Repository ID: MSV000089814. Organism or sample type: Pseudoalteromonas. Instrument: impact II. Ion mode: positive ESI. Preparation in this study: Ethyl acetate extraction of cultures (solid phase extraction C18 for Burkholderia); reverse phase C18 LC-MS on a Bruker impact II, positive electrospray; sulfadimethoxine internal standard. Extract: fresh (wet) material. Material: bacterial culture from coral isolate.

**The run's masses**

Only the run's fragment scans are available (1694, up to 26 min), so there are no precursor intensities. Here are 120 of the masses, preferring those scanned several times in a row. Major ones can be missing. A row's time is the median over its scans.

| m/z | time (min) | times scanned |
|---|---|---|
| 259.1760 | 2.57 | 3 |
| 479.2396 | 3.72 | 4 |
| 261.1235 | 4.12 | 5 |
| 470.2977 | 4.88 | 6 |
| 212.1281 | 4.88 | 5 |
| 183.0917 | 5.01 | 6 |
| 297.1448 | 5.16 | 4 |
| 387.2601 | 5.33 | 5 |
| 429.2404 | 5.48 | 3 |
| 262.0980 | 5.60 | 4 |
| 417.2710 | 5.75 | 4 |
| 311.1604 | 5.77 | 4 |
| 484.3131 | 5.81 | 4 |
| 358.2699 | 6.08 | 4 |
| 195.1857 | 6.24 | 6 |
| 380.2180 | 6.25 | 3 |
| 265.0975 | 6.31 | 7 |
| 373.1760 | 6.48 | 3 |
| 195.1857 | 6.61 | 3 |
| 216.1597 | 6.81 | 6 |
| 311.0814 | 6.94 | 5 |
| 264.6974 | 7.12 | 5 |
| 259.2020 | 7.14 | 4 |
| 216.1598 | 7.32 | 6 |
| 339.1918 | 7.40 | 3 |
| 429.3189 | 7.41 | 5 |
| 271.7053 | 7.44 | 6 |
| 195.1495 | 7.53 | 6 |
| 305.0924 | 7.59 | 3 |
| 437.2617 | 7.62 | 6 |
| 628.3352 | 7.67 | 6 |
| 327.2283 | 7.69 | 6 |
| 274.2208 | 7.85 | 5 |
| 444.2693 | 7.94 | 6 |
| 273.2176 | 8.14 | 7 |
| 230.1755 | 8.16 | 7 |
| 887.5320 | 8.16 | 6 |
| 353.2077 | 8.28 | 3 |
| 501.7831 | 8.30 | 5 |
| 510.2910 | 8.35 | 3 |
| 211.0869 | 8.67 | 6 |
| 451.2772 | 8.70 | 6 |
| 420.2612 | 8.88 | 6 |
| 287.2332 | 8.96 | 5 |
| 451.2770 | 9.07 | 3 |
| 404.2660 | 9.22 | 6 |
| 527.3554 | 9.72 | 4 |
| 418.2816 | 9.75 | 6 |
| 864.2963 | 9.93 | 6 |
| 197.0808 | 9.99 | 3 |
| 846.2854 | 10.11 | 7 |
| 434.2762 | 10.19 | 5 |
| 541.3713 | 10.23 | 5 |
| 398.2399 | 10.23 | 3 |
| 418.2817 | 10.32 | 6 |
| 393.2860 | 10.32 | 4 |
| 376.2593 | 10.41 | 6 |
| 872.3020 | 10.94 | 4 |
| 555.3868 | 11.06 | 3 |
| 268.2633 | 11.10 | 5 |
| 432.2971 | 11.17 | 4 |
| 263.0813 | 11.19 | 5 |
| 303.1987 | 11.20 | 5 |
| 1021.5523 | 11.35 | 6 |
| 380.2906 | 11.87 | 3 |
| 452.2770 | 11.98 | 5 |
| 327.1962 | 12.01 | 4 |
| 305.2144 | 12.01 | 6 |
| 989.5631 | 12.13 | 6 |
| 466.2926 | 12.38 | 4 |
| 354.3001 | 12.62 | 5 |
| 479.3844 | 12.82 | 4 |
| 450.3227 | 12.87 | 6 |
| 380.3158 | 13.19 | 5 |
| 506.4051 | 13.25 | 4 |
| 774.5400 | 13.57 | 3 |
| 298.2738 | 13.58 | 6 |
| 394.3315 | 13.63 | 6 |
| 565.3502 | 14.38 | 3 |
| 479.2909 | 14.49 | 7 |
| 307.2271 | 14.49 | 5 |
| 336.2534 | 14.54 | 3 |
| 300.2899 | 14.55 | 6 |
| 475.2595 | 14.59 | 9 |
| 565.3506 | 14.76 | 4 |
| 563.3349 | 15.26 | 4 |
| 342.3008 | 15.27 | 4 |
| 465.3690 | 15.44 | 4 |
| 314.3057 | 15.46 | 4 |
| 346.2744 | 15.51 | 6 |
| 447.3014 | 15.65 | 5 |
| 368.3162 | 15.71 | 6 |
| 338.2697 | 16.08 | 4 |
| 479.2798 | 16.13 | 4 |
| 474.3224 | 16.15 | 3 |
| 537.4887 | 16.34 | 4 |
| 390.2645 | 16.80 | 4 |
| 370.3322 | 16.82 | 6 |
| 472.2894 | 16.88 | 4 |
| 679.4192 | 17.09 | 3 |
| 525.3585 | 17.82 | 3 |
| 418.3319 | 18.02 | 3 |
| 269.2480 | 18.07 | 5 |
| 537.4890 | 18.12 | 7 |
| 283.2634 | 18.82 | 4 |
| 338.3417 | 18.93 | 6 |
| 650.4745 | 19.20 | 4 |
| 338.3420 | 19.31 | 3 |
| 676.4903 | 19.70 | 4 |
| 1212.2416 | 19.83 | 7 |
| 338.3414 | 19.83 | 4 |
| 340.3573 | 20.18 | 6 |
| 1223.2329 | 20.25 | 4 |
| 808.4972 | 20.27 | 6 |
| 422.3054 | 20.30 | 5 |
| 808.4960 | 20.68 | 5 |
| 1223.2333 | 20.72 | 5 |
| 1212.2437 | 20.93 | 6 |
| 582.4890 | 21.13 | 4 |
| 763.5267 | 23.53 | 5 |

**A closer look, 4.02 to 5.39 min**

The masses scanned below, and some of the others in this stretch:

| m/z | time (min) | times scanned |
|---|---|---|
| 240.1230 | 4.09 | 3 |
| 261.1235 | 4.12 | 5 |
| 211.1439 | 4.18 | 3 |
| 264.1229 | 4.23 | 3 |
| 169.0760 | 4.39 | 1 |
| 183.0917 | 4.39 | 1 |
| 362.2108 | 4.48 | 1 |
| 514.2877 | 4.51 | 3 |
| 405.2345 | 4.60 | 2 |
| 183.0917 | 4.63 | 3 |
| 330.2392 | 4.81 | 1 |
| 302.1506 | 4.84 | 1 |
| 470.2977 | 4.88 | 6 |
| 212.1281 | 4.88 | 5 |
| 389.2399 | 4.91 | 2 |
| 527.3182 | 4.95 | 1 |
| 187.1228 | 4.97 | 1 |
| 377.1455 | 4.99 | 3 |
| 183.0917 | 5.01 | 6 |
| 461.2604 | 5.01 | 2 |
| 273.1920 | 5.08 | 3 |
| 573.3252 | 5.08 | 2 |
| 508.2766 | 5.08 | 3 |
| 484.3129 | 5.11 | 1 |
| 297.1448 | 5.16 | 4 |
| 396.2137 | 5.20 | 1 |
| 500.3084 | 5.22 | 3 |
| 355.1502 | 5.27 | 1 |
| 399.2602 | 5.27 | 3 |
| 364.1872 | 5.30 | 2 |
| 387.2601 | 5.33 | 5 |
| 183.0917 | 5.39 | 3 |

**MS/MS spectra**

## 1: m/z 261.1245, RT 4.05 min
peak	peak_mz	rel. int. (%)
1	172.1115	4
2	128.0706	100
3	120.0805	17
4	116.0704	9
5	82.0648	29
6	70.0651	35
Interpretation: The ion is C14H17N2O3+.
Peak assignments: 70.0651 C4H8N+; 82.0648 C5H8N+; 116.0704 C5H10NO2+; 120.0805 C8H10N+; 128.0706 C6H10NO2+; 172.1115 C12H14N+ loss of C2H3NO3

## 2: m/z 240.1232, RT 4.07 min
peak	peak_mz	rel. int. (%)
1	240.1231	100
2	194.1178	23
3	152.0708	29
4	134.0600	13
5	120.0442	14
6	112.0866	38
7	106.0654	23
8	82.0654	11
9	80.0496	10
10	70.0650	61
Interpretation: Tentative composition C12H18NO4+.
Peak assignments: 70.0650 C4H8N+; 80.0496 C5H6N+; 82.0654 C5H8N+; 106.0654 C7H8N+; 120.0442 C7H6NO+; 134.0600 C8H8NO+; 152.0708 C8H10NO2+ loss of C4H8O2; 194.1178 C11H16NO2+ loss of CH2O2; 240.1231 precursor

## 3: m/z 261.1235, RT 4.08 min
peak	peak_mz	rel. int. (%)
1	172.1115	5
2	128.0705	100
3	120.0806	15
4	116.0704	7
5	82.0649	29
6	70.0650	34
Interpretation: The ion is C14H17N2O3+.
Peak assignments: 70.0650 C4H8N+; 82.0649 C5H8N+; 116.0704 C5H10NO2+; 120.0806 C8H10N+; 128.0705 C6H10NO2+; 172.1115 C12H14N+ loss of C2H3NO3

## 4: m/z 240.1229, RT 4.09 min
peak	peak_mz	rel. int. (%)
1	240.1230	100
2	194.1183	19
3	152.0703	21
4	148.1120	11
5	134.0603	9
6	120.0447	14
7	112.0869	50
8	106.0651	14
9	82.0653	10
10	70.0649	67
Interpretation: Tentative composition C12H18NO4+.
Peak assignments: 70.0649 C4H8N+; 82.0653 C5H8N+; 106.0651 C7H8N+; 120.0447 C7H6NO+; 134.0603 C8H8NO+; 148.1120 C10H14N+ loss of C2H4O4; 152.0703 C8H10NO2+ loss of C4H8O2; 194.1183 C11H16NO2+ loss of CH2O2; 240.1230 precursor

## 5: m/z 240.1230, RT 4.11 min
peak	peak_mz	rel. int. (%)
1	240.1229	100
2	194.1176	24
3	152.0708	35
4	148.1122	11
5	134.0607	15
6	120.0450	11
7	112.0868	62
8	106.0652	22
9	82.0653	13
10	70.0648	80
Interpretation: Tentative composition C12H18NO4+.
Peak assignments: 70.0648 C4H8N+; 82.0653 C5H8N+; 106.0652 C7H8N+; 120.0450 C7H6NO+; 134.0607 C8H8NO+; 148.1122 C10H14N+ loss of C2H4O4; 152.0708 C8H10NO2+ loss of C4H8O2; 194.1176 C11H16NO2+ loss of CH2O2; 240.1229 precursor

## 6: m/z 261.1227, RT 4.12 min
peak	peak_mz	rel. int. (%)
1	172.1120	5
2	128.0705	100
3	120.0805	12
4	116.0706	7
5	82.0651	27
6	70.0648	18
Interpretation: The ion is C14H17N2O3+.
Peak assignments: 70.0648 C4H8N+; 82.0651 C5H8N+; 116.0706 C5H10NO2+; 120.0805 C8H10N+; 128.0705 C6H10NO2+; 172.1120 C12H14N+ loss of C2H3NO3

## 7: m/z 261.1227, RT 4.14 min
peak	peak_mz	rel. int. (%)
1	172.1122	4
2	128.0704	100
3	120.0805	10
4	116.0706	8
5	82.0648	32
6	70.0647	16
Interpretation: The ion is C14H17N2O3+.
Peak assignments: 70.0647 C4H8N+; 82.0648 C5H8N+; 116.0706 C5H10NO2+; 120.0805 C8H10N+; 128.0704 C6H10NO2+; 172.1122 C12H14N+ loss of C2H3NO3

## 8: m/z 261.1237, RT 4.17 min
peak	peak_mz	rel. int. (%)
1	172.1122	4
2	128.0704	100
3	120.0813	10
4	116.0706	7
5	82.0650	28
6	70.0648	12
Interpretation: The ion is C14H17N2O3+.
Peak assignments: 70.0648 C4H8N+; 82.0650 C5H8N+; 116.0706 C5H10NO2+; 120.0813 C8H10N+; 128.0704 C6H10NO2+; 172.1122 C12H14N+ loss of C2H3NO3

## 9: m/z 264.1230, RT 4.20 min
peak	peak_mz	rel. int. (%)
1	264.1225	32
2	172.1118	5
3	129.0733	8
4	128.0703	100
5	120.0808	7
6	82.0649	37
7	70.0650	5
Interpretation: C14H18NO4+; most likely C14H17NO4 as [M+H]+. No structure assigned.
Peak assignments: 70.0650 C4H8N+; 82.0649 C5H8N+; 120.0808 C8H10N+; 128.0703 C6H10NO2+; 172.1118 C12H14N+ loss of C2H4O4; 264.1225 precursor
Ranked candidates for C14H17NO4 [M+H]+: O=C(O)C(CN1CCCC1C(=O)O)c1ccccc1 (in silico): 0.09; O=C(O)C1CCCN1C(Cc1ccccc1)C(=O)O: 0.04; something else: 0.87

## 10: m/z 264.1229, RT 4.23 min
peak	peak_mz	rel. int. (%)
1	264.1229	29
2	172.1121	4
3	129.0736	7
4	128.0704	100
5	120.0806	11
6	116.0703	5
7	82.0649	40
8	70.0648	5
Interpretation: C14H18NO4+; most likely C14H17NO4 as [M+H]+. No structure assigned.
Peak assignments: 70.0648 C4H8N+; 82.0649 C5H8N+; 116.0703 C5H10NO2+; 120.0806 C8H10N+; 128.0704 C6H10NO2+; 172.1121 C12H14N+ loss of C2H4O4; 264.1229 precursor
Ranked candidates for C14H17NO4 [M+H]+: O=C(O)C(CN1CCCC1C(=O)O)c1ccccc1 (in silico): 0.09; O=C(O)C1CCCN1C(Cc1ccccc1)C(=O)O: 0.04; something else: 0.87

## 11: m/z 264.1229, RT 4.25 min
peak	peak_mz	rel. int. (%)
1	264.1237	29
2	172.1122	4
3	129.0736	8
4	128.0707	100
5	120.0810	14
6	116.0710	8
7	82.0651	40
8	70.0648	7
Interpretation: C14H18NO4+; most likely C14H17NO4 as [M+H]+. No structure assigned.
Peak assignments: 70.0648 C4H8N+; 82.0651 C5H8N+; 116.0710 C5H10NO2+; 120.0810 C8H10N+; 128.0707 C6H10NO2+; 172.1122 C12H14N+ loss of C2H4O4; 264.1237 precursor
Ranked candidates for C14H17NO4 [M+H]+: O=C(O)C(CN1CCCC1C(=O)O)c1ccccc1 (in silico): 0.09; O=C(O)C1CCCN1C(Cc1ccccc1)C(=O)O: 0.04; something else: 0.87

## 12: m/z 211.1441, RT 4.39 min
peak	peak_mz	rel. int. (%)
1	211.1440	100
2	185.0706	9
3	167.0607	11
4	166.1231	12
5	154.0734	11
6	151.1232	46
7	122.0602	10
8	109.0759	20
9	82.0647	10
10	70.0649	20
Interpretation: C11H19N2O2+; most likely C11H18N2O2 as [M+H]+. No structure assigned.
Peak assignments: 70.0649 C4H8N+; 82.0647 C5H8N+; 109.0759 C6H9N2+; 122.0602 C7H8NO+ loss of C4H11NO; 151.1232 C9H15N2+ loss of C2H4O2; 154.0734 C7H10N2O2+•; 166.1231 C10H16NO+ loss of CH3NO; 211.1440 precursor
Ranked candidates for C11H18N2O2 [M+H]+: Cyclo(proline-leucine), CC(C)CC1NC(=O)C2CCCN2C1=O: 0.44; something else: 0.56

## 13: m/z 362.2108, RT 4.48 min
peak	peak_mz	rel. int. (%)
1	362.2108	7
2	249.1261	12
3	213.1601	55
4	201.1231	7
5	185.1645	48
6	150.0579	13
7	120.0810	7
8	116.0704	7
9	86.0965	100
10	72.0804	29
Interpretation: C16H32N3O4S+; most likely C16H31N3O4S as [M+H]+. No structure assigned.
Peak assignments: 72.0804 C4H10N+; 86.0965 C5H12N+; 116.0704 C5H10NO2+; 120.0810 C8H10N+; 150.0579 C5H12NO2S+; 185.1645 C10H21N2O+; 201.1231 C9H17N2O3+; 213.1601 C11H21N2O2+; 249.1261 C10H21N2O3S+; 362.2108 precursor
Ranked candidates for C16H31N3O4S [M+H]+: Ile-Val-Met, CCC(C)C(N)C(=O)NC(C(=O)NC(CCSC)C(=O)O)C(C)C: 0.19; Leu-Val-Met, CSCCC(NC(=O)C(NC(=O)C(N)CC(C)C)C(C)C)C(=O)O: 0.05; Val-Ile-Met, CCC(C)C(NC(=O)C(N)C(C)C)C(=O)NC(CCSC)C(=O)O: 0.04; something else: 0.72

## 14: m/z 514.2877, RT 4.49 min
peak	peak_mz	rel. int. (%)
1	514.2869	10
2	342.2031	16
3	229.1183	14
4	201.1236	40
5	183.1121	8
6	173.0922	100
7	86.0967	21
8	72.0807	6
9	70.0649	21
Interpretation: Tentative composition C23H40N5O8+. Another ion of the same compound would help confirm this.
Peak assignments: 70.0649 C4H8N+; 72.0807 C4H10N+; 86.0967 C5H12N+; 173.0922 C7H13N2O3+; 183.1121 C9H15N2O2+; 201.1236 C9H17N2O3+; 229.1183 C10H17N2O4+; 342.2031 C16H28N3O5+; 514.2869 precursor

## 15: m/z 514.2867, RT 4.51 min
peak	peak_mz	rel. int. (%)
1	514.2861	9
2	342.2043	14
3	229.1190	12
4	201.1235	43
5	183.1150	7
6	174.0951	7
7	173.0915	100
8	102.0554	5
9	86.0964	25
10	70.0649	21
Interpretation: Tentative composition C23H40N5O8+. Another ion of the same compound would help confirm this.
Peak assignments: 70.0649 C4H8N+; 86.0964 C5H12N+; 102.0554 C4H8NO2+; 173.0915 C7H13N2O3+; 201.1235 C9H17N2O3+; 229.1190 C10H17N2O4+; 342.2043 C18H30O6+•; 514.2861 precursor

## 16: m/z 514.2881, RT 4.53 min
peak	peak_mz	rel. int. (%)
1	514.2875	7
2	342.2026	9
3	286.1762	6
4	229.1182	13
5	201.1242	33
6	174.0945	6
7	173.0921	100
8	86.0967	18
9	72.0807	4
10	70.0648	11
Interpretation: Tentative composition C23H40N5O8+. Another ion of the same compound would help confirm this.
Peak assignments: 70.0648 C4H8N+; 72.0807 C4H10N+; 86.0967 C5H12N+; 173.0921 C7H13N2O3+; 201.1242 C9H17N2O3+; 229.1182 C10H17N2O4+; 286.1762 C13H24N3O4+; 342.2026 C16H28N3O5+; 514.2875 precursor

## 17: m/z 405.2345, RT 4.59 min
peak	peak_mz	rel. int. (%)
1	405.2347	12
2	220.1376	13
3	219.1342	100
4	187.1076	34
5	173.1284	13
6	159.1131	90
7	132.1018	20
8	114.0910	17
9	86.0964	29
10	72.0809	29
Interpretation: C17H33N4O7+; most likely C17H32N4O7 as [M+H]+. No structure assigned.
Peak assignments: 72.0809 C4H10N+; 86.0964 C5H12N+; 114.0910 C6H12NO+; 132.1018 C6H14NO2+; 159.1131 C7H15N2O2+; 173.1284 C8H17N2O2+; 187.1076 C8H15N2O3+; 219.1342 C9H19N2O4+; 405.2347 precursor
Ranked candidates for C17H32N4O7 [M+H]+: CC(C)CC(NC(=O)C(CO)NC(=O)C(NC(=O)C(N)CO)C(C)C)C(=O)O (in silico): 0.16; CCC(C)C(NC(=O)C(CO)NC(=O)C(NC(=O)C(N)CO)C(C)C)C(=O)O (in silico): 0.06; something else: 0.78

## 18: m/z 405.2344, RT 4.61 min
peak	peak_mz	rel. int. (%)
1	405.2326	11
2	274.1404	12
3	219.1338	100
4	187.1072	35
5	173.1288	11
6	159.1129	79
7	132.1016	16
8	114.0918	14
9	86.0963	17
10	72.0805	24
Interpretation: C17H33N4O7+; most likely C17H32N4O7 as [M+H]+. No structure assigned.
Peak assignments: 72.0805 C4H10N+; 86.0963 C5H12N+; 114.0918 C6H12NO+; 132.1016 C6H14NO2+; 159.1129 C7H15N2O2+; 173.1288 C8H17N2O2+; 187.1072 C8H15N2O3+; 219.1338 C9H19N2O4+; 274.1404 C11H20N3O5+; 405.2326 precursor
Ranked candidates for C17H32N4O7 [M+H]+: CC(C)CC(NC(=O)C(CO)NC(=O)C(NC(=O)C(N)CO)C(C)C)C(=O)O (in silico): 0.16; CCC(C)C(NC(=O)C(CO)NC(=O)C(NC(=O)C(N)CO)C(C)C)C(=O)O (in silico): 0.06; something else: 0.78

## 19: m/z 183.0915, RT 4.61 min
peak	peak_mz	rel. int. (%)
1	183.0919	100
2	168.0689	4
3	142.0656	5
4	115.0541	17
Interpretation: Harman, Cc1nccc2c1[nH]c1ccccc12; C12H10N2, [M+H]+. No standard was run.
Peak assignments: 115.0541 C9H7+ loss of C3H4N2; 142.0656 C10H8N+ loss of C2H3N; 168.0689 C11H8N2+•; 183.0919 precursor
Ranked candidates for C12H10N2 [M+H]+: Harman, Cc1nccc2c1[nH]c1ccccc12: 0.92; something else: 0.08

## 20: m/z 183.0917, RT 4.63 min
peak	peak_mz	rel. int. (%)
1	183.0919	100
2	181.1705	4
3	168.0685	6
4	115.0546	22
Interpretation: Tentatively Harman, Cc1nccc2c1[nH]c1ccccc12 or a related isomer (C12H10N2, [M+H]+).
Peak assignments: 115.0546 C9H7+ loss of C3H4N2; 168.0685 C11H8N2+•; 183.0919 precursor
Ranked candidates for C12H10N2 [M+H]+: Harman, Cc1nccc2c1[nH]c1ccccc12: 0.48; Marinoquinoline A, Cc1nc2ccccc2c2cc[nH]c12: 0.12; Marinoquinoline J, Cn1cc2nccc-2c2ccccc21: 0.07; something else: 0.33

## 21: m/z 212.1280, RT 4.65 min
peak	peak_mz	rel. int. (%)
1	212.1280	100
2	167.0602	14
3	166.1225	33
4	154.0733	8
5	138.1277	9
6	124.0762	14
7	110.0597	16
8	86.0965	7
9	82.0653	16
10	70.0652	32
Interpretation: C11H18NO3+; most likely C11H17NO3 as [M+H]+. No structure assigned.
Peak assignments: 70.0652 C4H8N+; 82.0653 C5H8N+; 86.0965 C5H12N+; 110.0597 C6H8NO+; 124.0762 C7H10NO+ loss of C4H8O2; 138.1277 C9H16N+ loss of C2H2O3; 166.1225 C10H16NO+ loss of CH2O2; 212.1280 precursor
Ranked candidates for C11H17NO3 [M+H]+: 4-methyl-2-(pent-4-ynoylamino)pentanoic acid, C#CCCC(=O)NC(CC(C)C)C(=O)O: 0.18; 3-methyl-2-(pent-4-ynoylamino)pentanoic acid, C#CCCC(=O)NC(C(=O)O)C(C)CC: 0.05; something else: 0.77

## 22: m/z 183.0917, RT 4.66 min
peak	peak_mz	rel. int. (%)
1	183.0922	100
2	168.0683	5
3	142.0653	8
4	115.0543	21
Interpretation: The ion is C12H11N2+.
Peak assignments: 115.0543 C9H7+ loss of C3H4N2; 142.0653 C10H8N+ loss of C2H3N; 168.0683 C11H8N2+•; 183.0922 precursor

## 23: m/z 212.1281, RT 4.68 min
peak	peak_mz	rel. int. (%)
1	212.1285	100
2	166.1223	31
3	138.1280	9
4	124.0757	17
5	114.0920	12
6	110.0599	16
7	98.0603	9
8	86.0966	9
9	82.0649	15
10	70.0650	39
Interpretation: The ion is C11H18NO3+.
Peak assignments: 70.0650 C4H8N+; 82.0649 C5H8N+; 86.0966 C5H12N+; 98.0603 C5H8NO+; 110.0599 C6H8NO+; 114.0920 C6H12NO+ loss of C5H6O2; 124.0757 C7H10NO+ loss of C4H8O2; 138.1280 C9H16N+ loss of C2H2O3; 166.1223 C10H16NO+ loss of CH2O2; 212.1285 precursor
Ranked candidates for C11H17NO3 [M+H]+: 4-methyl-2-(pent-4-ynoylamino)pentanoic acid, C#CCCC(=O)NC(CC(C)C)C(=O)O: 0.18; 3-methyl-2-(pent-4-ynoylamino)pentanoic acid, C#CCCC(=O)NC(C(=O)O)C(C)CC: 0.05; something else: 0.77

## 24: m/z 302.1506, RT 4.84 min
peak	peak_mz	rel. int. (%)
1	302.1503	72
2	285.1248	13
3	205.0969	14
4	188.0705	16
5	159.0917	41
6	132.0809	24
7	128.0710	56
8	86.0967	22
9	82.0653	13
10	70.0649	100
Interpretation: C16H20N3O3+; most likely C16H19N3O3 as [M+H]+. No structure assigned. Class: Carboxylic acids and derivatives.
Peak assignments: 70.0649 C4H8N+; 82.0653 C5H8N+; 86.0967 C5H12N+; 128.0710 C6H10NO2+; 132.0809 C9H10N+; 159.0917 C10H11N2+; 188.0705 C11H10NO2+; 205.0969 C11H13N2O2+ loss of C5H7NO; 302.1503 precursor
Ranked candidates for C16H19N3O3 [M+H]+: prolyltryptophan, O=C(O)C(Cc1c[nH]c2ccccc12)NC(=O)C1CCCN1: 0.20; something else: 0.80

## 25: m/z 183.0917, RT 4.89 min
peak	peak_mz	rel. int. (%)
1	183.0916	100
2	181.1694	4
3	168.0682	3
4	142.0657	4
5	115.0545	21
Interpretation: Tentatively Harman, Cc1nccc2c1[nH]c1ccccc12 (C12H10N2, [M+H]+).
Peak assignments: 115.0545 C9H7+ loss of C3H4N2; 142.0657 C10H8N+ loss of C2H3N; 168.0682 C11H8N2+•; 183.0916 precursor
Ranked candidates for C12H10N2 [M+H]+: Harman, Cc1nccc2c1[nH]c1ccccc12: 0.63; Marinoquinoline A, Cc1nc2ccccc2c2cc[nH]c12: 0.08; something else: 0.29

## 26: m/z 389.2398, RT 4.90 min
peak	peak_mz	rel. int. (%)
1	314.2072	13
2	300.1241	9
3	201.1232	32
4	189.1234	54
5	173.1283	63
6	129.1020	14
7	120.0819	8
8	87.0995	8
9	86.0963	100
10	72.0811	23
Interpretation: C17H33N4O6+; most likely C17H32N4O6 as [M+H]+. No structure assigned. Class: Polypeptides.
Peak assignments: 72.0811 C4H10N+; 86.0963 C5H12N+; 129.1020 C6H13N2O+; 173.1283 C8H17N2O2+; 189.1234 C8H17N2O3+; 201.1232 C9H17N2O3+; 314.2072 C15H28N3O4+ loss of C2H5NO2
Ranked candidates for C17H32N4O6 [M+H]+: CC(C)CC(NC(=O)C(N)CO)C(=O)NC(CC(C)C)C(=O)NCC(=O)O (in silico): 0.12; CCC(C)C(NC(=O)C(N)CO)C(=O)NC(CC(C)C)C(=O)NCC(=O)O (in silico): 0.03; something else: 0.85

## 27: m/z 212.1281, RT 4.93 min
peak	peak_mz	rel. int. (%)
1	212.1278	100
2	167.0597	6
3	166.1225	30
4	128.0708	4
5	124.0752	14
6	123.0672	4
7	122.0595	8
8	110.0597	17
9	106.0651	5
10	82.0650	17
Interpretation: C11H18NO3+; most likely C11H17NO3 as [M+H]+. No structure assigned.
Peak assignments: 82.0650 C5H8N+; 106.0651 C7H8N+; 110.0597 C6H8NO+; 122.0595 C7H8NO+ loss of C4H10O2; 123.0672 C7H9NO+•; 124.0752 C7H10NO+ loss of C4H8O2; 128.0708 C6H10NO2+ loss of C5H8O; 166.1225 C10H16NO+ loss of CH2O2; 212.1278 precursor

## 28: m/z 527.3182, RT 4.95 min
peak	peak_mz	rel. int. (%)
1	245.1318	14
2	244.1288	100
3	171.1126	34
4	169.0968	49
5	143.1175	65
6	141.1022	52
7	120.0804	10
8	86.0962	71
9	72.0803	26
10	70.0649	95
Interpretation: C24H43N6O7+; most likely C24H42N6O7 as [M+H]+. No structure assigned.
Peak assignments: 70.0649 C4H8N+; 72.0803 C4H10N+; 86.0962 C5H12N+; 120.0804 C8H10N+; 141.1022 C7H13N2O+; 143.1175 C7H15N2O+; 169.0968 C8H13N2O2+; 171.1126 C8H15N2O2+; 244.1288 C10H18N3O4+

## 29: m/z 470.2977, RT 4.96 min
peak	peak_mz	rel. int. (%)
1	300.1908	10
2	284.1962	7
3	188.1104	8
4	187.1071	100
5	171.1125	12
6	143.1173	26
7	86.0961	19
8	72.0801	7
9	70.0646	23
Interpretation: C22H40N5O6+; most likely C22H39N5O6 as [M+H]+. No structure assigned.
Peak assignments: 70.0646 C4H8N+; 72.0801 C4H10N+; 86.0961 C5H12N+; 143.1173 C7H15N2O+; 171.1125 C8H15N2O2+; 187.1071 C8H15N2O3+; 284.1962 C14H26N3O3+; 300.1908 C14H26N3O4+
Ranked candidates for C22H39N5O6 [M+H]+: CCC(C)C(NC(=O)CNC(=O)C(N)CC(C)C)C(=O)N1CCCC1C(=O)NC(C)C(=O)O (in silico): 0.07; CC(C)CC(NC(=O)CN)C(=O)NC(CC(C)C)C(=O)N1CCCC1C(=O)NC(C)C(=O)O (in silico): 0.03; something else: 0.90

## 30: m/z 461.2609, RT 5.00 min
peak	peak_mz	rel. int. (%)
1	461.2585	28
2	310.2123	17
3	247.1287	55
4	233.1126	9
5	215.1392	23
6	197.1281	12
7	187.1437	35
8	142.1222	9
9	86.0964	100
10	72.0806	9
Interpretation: C20H37N4O8+; most likely C20H36N4O8 as [M+H]+. No structure assigned.
Peak assignments: 72.0806 C4H10N+; 86.0964 C5H12N+; 142.1222 C8H16NO+; 187.1437 C9H19N2O2+; 197.1281 C10H17N2O2+; 215.1392 C10H19N2O3+; 233.1126 C9H17N2O5+; 247.1287 C10H19N2O5+; 310.2123 C16H28N3O3+; 461.2585 precursor

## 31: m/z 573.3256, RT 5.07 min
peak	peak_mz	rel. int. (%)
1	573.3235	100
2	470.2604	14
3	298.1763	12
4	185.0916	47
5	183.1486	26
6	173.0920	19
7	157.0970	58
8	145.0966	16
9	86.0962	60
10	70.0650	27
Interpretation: Fragments with one fitting formula: 173.0920 C7H13N2O3+, 157.0970 C7H13N2O2+, 145.0966 C6H13N2O2+, 86.0962 C5H12N+, 70.0650 C4H8N+. Possible markers: 86.0962 (leucine or isoleucine immonium), 70.0650 (proline immonium). No confident formula. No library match.

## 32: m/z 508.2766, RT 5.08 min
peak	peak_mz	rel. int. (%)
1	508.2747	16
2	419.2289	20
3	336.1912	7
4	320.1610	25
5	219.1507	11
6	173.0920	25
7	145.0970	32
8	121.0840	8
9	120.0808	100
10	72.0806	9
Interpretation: C24H38N5O7+; most likely C24H37N5O7 as [M+H]+. No structure assigned.
Peak assignments: 72.0806 C4H10N+; 120.0808 C8H10N+; 145.0970 C6H13N2O2+; 173.0920 C7H13N2O3+; 320.1610 C16H22N3O4+; 336.1912 C17H26N3O4+; 419.2289 C21H31N4O5+ loss of C3H7NO2; 508.2747 precursor
Ranked candidates for C24H37N5O7 [M+H]+: CC(NC(=O)C(NC(=O)C(Cc1ccccc1)NC(=O)C(C)NC(=O)C(N)C(C)O)C(C)C)C(=O)O (in silico): 0.14; something else: 0.86

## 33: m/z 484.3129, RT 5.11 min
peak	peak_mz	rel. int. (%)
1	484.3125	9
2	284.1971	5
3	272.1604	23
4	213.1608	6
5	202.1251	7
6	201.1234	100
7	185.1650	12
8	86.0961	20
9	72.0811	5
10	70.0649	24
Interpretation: C23H42N5O6+; most likely C23H41N5O6 as [M+H]+. No structure assigned.
Peak assignments: 70.0649 C4H8N+; 72.0811 C4H10N+; 86.0961 C5H12N+; 185.1650 C10H21N2O+; 201.1234 C9H17N2O3+; 272.1604 C12H22N3O4+; 284.1971 C14H26N3O3+; 484.3125 precursor

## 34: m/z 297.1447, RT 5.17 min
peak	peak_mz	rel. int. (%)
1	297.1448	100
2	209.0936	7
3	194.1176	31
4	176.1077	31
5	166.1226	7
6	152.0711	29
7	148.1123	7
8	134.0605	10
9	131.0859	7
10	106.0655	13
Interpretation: The ion is C14H21N2O5+. Class: Carboxylic acids and derivatives.
Peak assignments: 106.0655 C7H8N+; 131.0859 C10H11+; 134.0605 C8H8NO+; 148.1123 C10H14N+; 152.0711 C8H10NO2+; 166.1226 C10H16NO+; 176.1077 C11H14NO+; 194.1176 C11H16NO2+; 297.1448 precursor

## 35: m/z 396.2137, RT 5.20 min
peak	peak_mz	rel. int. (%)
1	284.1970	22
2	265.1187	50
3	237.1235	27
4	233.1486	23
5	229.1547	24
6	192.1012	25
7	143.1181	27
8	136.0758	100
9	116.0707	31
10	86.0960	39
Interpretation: Tentatively Tyr-Leu-Thr, CC(C)CC(NC(=O)C(N)Cc1ccc(O)cc1)C(=O)NC(C(=O)O)C(C)O or a related isomer (C19H29N3O6, [M+H]+).
Peak assignments: 86.0960 C5H12N+; 116.0707 C5H10NO2+; 136.0758 C8H10NO+; 143.1181 C7H15N2O+; 192.1012 C11H14NO2+; 229.1547 C11H21N2O3+; 233.1486 C10H21N2O4+; 237.1235 C12H17N2O3+; 265.1187 C13H17N2O4+; 284.1970 C14H26N3O3+

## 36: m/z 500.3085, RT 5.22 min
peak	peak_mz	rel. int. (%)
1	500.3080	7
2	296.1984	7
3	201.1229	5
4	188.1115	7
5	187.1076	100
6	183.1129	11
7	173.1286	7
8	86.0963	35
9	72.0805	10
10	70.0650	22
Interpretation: C23H42N5O7+; most likely C23H41N5O7 as [M+H]+. No structure assigned. Class: Polypeptides.
Peak assignments: 70.0650 C4H8N+; 72.0805 C4H10N+; 86.0963 C5H12N+; 173.1286 C8H17N2O2+; 183.1129 C9H15N2O2+; 187.1076 C8H15N2O3+; 201.1229 C9H17N2O3+; 500.3080 precursor

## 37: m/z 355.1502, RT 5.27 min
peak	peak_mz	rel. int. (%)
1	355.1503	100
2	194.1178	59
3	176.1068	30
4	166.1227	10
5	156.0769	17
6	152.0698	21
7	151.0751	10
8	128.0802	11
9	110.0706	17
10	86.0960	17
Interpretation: Precursor loses C8H13NO5 to 152.0698. Fragments with one fitting formula: 166.1227 C10H16NO+, 156.0769 C6H10N3O2+, 110.0706 C5H8N3+, 86.0960 C5H12N+. Possible markers: 110.0706 (histidine immonium), 86.0960 (leucine or isoleucine immonium). No confident formula. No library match.

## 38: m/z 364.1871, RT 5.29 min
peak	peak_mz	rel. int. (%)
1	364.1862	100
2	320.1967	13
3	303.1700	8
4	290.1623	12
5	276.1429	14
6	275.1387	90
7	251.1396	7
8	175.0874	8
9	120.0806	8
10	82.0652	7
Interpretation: Tentative composition C18H26N3O5+. This spectrum alone may not be enough to confirm it.
Peak assignments: 82.0652 C5H8N+; 120.0806 C8H10N+; 175.0874 C10H11N2O+; 251.1396 C13H19N2O3+; 275.1387 C15H19N2O3+ loss of C3H7NO2; 290.1623 C16H22N2O3+•; 303.1700 C17H23N2O3+ loss of CH3NO2; 320.1967 C17H26N3O3+ loss of CO2; 364.1862 precursor
Ranked candidates for C18H25N3O5 [M+H]+: Libenzapril, NCCCCC(NC1CCc2ccccc2N(CC(=O)O)C1=O)C(=O)O: 0.13; something else: 0.87

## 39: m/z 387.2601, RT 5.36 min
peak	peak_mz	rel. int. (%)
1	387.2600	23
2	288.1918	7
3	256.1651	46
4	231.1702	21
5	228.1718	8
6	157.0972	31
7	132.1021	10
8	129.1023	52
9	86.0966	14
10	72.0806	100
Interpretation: C18H35N4O5+; most likely C18H34N4O5 as [M+H]+. No structure assigned. Class: Polypeptides.
Peak assignments: 72.0806 C4H10N+; 86.0966 C5H12N+; 129.1023 C6H13N2O+; 132.1021 C6H14NO2+; 157.0972 C7H13N2O2+; 231.1702 C11H23N2O3+; 256.1651 C12H22N3O3+; 288.1918 C13H26N3O4+ loss of C5H9NO; 387.2600 precursor
Ranked candidates for C18H34N4O5 [M+H]+: CCC(C)C(NC(=O)C(NC(=O)C(NC(=O)CN)C(C)C)C(C)C)C(=O)O (in silico): 0.08; CC(C)CC(NC(=O)C(NC(=O)C(NC(=O)CN)C(C)C)C(C)C)C(=O)O (in silico): 0.03; something else: 0.89

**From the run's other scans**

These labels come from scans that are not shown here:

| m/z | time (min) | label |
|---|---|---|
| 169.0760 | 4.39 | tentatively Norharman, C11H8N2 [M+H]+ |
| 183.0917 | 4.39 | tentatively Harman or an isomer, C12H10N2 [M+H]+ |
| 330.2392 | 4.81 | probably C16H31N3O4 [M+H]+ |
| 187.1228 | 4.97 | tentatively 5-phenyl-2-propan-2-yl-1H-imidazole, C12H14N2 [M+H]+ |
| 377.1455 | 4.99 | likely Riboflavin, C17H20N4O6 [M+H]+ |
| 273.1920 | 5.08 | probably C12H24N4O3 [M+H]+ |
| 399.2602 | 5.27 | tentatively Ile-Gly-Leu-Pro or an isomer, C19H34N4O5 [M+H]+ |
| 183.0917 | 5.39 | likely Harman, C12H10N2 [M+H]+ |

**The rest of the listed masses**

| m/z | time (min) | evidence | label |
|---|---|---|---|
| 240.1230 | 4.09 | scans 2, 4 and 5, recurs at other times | tentatively C12H18NO4+ (perhaps background, or a peak's tail) |
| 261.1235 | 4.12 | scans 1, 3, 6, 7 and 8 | C14H17N2O3+ |
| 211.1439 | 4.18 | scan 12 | probably C11H18N2O2 [M+H]+ |
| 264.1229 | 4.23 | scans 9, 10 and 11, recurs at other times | probably C14H17NO4 [M+H]+ (perhaps background, or a peak's tail) |
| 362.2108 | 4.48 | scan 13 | probably C16H31N3O4S [M+H]+ |
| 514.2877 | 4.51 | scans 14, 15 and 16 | tentatively C23H40N5O8+ |
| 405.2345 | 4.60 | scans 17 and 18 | probably C17H32N4O7 [M+H]+ |
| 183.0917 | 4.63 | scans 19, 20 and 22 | Harman, C12H10N2 [M+H]+ |
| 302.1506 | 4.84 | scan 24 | probably C16H19N3O3 [M+H]+ |
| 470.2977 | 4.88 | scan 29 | probably C22H39N5O6 [M+H]+ |
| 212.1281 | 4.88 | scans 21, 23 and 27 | probably C11H17NO3 [M+H]+ |
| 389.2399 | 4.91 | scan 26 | probably C17H32N4O6 [M+H]+ |
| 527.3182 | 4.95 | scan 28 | probably C24H42N6O7 [M+H]+ |
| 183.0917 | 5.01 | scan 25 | tentatively Harman, C12H10N2 [M+H]+ |
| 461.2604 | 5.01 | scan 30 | probably C20H36N4O8 [M+H]+ |
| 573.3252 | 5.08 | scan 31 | no label |
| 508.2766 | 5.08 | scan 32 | probably C24H37N5O7 [M+H]+ |
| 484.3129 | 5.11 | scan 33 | probably C23H41N5O6 [M+H]+ |
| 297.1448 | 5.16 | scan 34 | C14H21N2O5+ |
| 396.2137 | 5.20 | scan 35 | tentatively Tyr-Leu-Thr or an isomer, C19H29N3O6 [M+H]+ |
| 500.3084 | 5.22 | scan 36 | probably C23H41N5O7 [M+H]+ |
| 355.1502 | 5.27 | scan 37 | no label |
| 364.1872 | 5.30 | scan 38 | tentatively C18H26N3O5+ |
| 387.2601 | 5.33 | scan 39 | probably C18H34N4O5 [M+H]+ |